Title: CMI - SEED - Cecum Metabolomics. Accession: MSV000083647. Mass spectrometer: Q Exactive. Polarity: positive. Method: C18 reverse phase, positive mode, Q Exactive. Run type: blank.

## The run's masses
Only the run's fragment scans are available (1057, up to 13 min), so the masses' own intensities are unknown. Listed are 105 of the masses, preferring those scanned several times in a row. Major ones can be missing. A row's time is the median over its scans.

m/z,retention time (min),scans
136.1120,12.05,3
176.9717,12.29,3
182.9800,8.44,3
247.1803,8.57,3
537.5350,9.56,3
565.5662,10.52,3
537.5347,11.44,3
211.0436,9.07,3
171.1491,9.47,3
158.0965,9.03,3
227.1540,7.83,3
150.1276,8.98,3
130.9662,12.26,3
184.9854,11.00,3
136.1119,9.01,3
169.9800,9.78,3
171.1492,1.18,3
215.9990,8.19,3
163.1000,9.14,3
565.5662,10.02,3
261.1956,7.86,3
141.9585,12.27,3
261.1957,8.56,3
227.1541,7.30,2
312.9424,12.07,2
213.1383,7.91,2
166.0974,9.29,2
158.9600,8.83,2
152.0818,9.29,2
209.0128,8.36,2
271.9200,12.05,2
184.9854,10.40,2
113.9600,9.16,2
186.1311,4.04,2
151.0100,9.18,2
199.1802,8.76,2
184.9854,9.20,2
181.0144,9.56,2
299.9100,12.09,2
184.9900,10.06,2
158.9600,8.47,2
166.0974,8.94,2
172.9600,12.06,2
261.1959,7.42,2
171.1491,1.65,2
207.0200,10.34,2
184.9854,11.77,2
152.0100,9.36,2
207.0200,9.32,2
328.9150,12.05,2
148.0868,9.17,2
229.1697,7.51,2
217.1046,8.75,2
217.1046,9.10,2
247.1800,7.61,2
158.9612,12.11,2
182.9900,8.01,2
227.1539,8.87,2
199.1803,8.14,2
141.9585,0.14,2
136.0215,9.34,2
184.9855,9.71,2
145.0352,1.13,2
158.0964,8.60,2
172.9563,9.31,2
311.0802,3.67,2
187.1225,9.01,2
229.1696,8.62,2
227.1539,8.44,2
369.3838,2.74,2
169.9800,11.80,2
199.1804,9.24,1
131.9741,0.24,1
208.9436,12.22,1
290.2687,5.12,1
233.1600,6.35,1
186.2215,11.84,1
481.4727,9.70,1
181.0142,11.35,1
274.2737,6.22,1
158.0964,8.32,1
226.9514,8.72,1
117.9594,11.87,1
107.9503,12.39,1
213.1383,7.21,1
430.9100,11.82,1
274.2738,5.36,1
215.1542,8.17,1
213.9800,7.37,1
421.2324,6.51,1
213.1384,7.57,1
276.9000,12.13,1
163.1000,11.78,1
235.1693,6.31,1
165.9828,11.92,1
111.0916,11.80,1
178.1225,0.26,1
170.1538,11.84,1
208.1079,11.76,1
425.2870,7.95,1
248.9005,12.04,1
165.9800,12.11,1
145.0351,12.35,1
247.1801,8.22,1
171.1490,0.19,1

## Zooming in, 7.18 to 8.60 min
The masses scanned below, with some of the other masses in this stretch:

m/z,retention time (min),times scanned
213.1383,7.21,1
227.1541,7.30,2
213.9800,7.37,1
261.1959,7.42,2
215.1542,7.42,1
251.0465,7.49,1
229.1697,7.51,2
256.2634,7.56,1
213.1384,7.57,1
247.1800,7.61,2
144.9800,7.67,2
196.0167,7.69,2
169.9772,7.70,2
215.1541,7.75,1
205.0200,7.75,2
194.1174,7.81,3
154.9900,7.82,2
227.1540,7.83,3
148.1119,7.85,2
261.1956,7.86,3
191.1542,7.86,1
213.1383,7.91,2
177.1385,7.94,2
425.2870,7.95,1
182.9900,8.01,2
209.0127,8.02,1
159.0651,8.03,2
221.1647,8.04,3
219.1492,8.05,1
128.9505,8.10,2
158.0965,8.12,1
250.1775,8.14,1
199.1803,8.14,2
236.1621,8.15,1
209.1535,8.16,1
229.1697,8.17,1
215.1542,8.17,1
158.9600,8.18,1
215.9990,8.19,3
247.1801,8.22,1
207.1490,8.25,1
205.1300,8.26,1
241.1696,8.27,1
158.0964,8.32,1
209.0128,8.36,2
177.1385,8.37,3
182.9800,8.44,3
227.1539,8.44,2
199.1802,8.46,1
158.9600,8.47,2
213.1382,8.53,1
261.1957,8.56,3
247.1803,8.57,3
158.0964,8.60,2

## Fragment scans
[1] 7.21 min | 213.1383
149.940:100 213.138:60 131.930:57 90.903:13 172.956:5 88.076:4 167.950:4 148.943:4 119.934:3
Reads as inorganic or metal-containing ion.

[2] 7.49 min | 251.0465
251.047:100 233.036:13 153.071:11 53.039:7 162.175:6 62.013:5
Best ion formula, uncertain: C12H12O4P+.
Possible structures for C12H11O4P [M+H]+ (probability):
(4-phenylphenyl) dihydrogen phosphate, O=P(O)(O)Oc1ccc(-c2ccccc2)cc1, p=0.26
(4-phenoxyphenyl)phosphonic acid, O=P(O)(O)c1ccc(Oc2ccccc2)cc1, p=0.03
none of these, p=0.71
Assigned peaks:
251.047: C12H12O4P+ (precursor)
233.036: C12H10O3P+
153.071: C12H9+
53.039: C4H5+

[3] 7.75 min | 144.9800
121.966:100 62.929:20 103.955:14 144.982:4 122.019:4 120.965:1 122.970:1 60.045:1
Reads as inorganic or metal-containing ion. This scan alone may not settle the call.

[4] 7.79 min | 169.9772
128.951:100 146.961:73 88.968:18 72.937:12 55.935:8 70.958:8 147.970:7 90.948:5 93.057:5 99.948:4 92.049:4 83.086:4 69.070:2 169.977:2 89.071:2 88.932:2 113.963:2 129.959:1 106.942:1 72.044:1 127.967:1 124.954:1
Reads as inorganic or metal-containing ion.

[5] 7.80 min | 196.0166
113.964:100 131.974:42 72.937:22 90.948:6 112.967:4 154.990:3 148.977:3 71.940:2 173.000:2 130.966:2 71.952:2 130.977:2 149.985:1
Reads as inorganic or metal-containing ion.

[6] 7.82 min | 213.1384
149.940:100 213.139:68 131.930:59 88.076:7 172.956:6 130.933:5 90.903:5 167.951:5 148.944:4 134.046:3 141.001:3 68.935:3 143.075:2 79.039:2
Reads as inorganic or metal-containing ion.

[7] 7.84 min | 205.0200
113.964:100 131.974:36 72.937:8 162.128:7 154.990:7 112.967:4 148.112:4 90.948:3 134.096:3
Reads as inorganic or metal-containing ion.

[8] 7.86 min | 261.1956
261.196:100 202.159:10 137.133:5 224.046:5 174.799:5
Likely formula C16H24N2O ([M+H]+, ion C16H25N2O+).
Assigned peaks:
261.196: C16H25N2O+ (precursor)
202.159: C14H20N+
137.133: C10H17+

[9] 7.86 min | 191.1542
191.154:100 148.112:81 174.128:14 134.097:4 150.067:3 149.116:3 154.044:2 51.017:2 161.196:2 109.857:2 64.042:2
Likely formula C12H18N2 ([M+H]+, ion C12H19N2+).
Assigned peaks:
191.154: C12H19N2+ (precursor)
174.128: C12H16N+
148.112: C10H14N+
134.097: C9H12N+

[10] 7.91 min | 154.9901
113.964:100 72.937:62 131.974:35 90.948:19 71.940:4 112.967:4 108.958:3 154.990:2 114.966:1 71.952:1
Reads as inorganic or metal-containing ion.

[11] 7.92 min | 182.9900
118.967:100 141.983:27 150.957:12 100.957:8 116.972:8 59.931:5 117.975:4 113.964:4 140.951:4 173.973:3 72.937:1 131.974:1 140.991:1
Reads as inorganic or metal-containing ion.

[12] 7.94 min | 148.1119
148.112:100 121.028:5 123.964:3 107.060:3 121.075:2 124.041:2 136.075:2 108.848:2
Ion formula C10H14N+; adduct and structure open. May be an in-source fragment.

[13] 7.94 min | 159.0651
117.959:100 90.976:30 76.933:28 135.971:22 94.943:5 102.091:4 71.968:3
Reads as inorganic or metal-containing ion.

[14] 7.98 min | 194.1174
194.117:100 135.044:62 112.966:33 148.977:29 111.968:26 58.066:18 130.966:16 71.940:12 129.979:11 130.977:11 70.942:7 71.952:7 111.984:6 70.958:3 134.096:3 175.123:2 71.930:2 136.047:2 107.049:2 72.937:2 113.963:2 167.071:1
Likely formula C11H16NO2 ([M]+, ion C11H16NO2+).

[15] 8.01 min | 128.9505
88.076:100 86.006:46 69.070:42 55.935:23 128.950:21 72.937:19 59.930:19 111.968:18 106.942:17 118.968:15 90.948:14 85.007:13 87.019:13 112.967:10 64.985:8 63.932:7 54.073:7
Probably not a sample metabolite as such: iron adduct ion, FeC2H3NO2+. This scan alone may not settle the call.

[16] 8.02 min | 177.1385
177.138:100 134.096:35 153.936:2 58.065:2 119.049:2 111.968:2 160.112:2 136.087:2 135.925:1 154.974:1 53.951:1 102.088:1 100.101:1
Likely formula C11H16N2 ([M+H]+, ion C11H17N2+).
Possible structures for C11H16N2 [M+H]+ (probability):
1-(3-Methylphenyl)piperazine, Cc1cccc(N2CCNCC2)c1, p=0.20
1-(4-methylphenyl)piperazine, Cc1ccc(N2CCNCC2)cc1, p=0.05
Ortho-Methylphenylpiperazine, Cc1ccccc1N1CCNCC1, p=0.03
1-methyl-3-phenylpiperazine, CN1CCNC(c2ccccc2)C1, p=0.03
none of these, p=0.69
Assigned peaks:
177.138: C11H17N2+ (precursor)
160.112: C11H14N+
134.096: C9H12N+
58.065: C3H8N+

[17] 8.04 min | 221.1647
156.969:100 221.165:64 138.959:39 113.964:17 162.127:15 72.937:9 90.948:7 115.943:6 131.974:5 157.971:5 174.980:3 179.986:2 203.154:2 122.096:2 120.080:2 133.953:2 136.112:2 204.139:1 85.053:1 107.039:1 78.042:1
Reads as inorganic or metal-containing ion.

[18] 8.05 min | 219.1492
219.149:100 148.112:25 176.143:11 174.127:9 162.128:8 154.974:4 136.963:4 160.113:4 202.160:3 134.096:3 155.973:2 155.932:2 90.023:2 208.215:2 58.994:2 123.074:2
Likely formula C13H18N2O ([M+H]+, ion C13H19N2O+).
Assigned peaks:
219.149: C13H19N2O+ (precursor)
176.143: C12H18N+
174.127: C12H16N+
162.128: C11H16N+
160.113: C11H14N+
148.112: C10H14N+
134.096: C9H12N+

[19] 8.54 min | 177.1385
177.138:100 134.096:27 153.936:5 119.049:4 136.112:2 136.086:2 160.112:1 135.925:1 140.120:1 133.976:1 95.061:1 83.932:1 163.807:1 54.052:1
Likely formula C11H16N2 ([M+H]+, ion C11H17N2+).
Possible structures for C11H16N2 [M+H]+ (probability):
1-(3-Methylphenyl)piperazine, Cc1cccc(N2CCNCC2)c1, p=0.20
1-(4-methylphenyl)piperazine, Cc1ccc(N2CCNCC2)cc1, p=0.05
Ortho-Methylphenylpiperazine, Cc1ccccc1N1CCNCC1, p=0.03
1-methyl-3-phenylpiperazine, CN1CCNC(c2ccccc2)C1, p=0.03
none of these, p=0.69
Assigned peaks:
177.138: C11H17N2+ (precursor)
160.112: C11H14N+
136.112: C9H14N+
134.096: C9H12N+

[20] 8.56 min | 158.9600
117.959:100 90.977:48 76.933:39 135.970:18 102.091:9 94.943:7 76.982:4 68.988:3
Reads as inorganic or metal-containing ion.

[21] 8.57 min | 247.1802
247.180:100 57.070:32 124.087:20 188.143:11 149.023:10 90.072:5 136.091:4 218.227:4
Ion formula C15H23N2O+; adduct and structure open. This scan alone may not settle the call.

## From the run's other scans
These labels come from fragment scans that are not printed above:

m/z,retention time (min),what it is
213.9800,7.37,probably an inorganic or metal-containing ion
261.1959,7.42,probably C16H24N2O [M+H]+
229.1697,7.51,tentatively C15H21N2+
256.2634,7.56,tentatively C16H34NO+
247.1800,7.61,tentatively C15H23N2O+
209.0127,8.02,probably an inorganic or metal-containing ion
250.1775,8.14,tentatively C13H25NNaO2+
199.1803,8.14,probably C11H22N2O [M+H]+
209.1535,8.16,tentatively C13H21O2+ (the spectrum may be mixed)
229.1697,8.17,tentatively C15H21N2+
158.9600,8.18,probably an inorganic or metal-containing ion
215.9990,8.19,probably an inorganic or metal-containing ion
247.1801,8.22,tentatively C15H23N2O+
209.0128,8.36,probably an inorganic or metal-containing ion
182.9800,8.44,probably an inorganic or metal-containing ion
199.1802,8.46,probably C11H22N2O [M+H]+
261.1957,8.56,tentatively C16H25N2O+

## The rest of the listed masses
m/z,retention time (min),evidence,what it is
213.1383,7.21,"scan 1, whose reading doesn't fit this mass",unassigned
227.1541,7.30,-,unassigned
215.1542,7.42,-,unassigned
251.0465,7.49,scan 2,tentatively C12H12O4P+
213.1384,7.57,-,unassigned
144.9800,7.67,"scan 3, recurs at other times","probably an inorganic or metal-containing ion (perhaps background, or a peak's tail)"
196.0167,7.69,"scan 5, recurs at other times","probably an inorganic or metal-containing ion (perhaps background, or a peak's tail)"
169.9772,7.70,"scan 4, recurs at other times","probably an inorganic or metal-containing ion (perhaps background, or a peak's tail)"
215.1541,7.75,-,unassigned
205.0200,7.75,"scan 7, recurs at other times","probably an inorganic or metal-containing ion (perhaps background, or a peak's tail)"
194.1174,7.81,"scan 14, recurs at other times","probably C11H16NO2 [M]+ (perhaps background, or a peak's tail)"
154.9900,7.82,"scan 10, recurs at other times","probably an inorganic or metal-containing ion (perhaps background, or a peak's tail)"
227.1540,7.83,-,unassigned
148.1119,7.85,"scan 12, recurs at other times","probably C10H14N+ (perhaps background, or a peak's tail)"
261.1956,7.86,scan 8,probably C16H24N2O [M+H]+
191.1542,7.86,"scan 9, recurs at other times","probably C12H18N2 [M+H]+ (perhaps background, or a peak's tail)"
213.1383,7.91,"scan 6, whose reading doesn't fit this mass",unassigned
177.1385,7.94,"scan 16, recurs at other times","probably C11H16N2 [M+H]+ (perhaps background, or a peak's tail)"
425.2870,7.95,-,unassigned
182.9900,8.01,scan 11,probably an inorganic or metal-containing ion
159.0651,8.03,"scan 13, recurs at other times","probably an inorganic or metal-containing ion (perhaps background, or a peak's tail)"
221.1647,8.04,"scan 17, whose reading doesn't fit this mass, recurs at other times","unassigned (perhaps background, or a peak's tail)"
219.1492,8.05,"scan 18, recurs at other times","probably C13H18N2O [M+H]+ (perhaps background, or a peak's tail)"
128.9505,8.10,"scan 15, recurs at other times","probably an iron adduct ion (perhaps background, or a peak's tail)"
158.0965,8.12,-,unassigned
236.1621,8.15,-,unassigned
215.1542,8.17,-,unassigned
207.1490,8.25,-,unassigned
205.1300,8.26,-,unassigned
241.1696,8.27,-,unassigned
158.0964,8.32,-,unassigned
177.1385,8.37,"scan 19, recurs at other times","probably C11H16N2 [M+H]+ (perhaps background, or a peak's tail)"
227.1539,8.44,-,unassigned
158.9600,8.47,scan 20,probably an inorganic or metal-containing ion
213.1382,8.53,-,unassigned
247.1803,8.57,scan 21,probably C15H23N2O+
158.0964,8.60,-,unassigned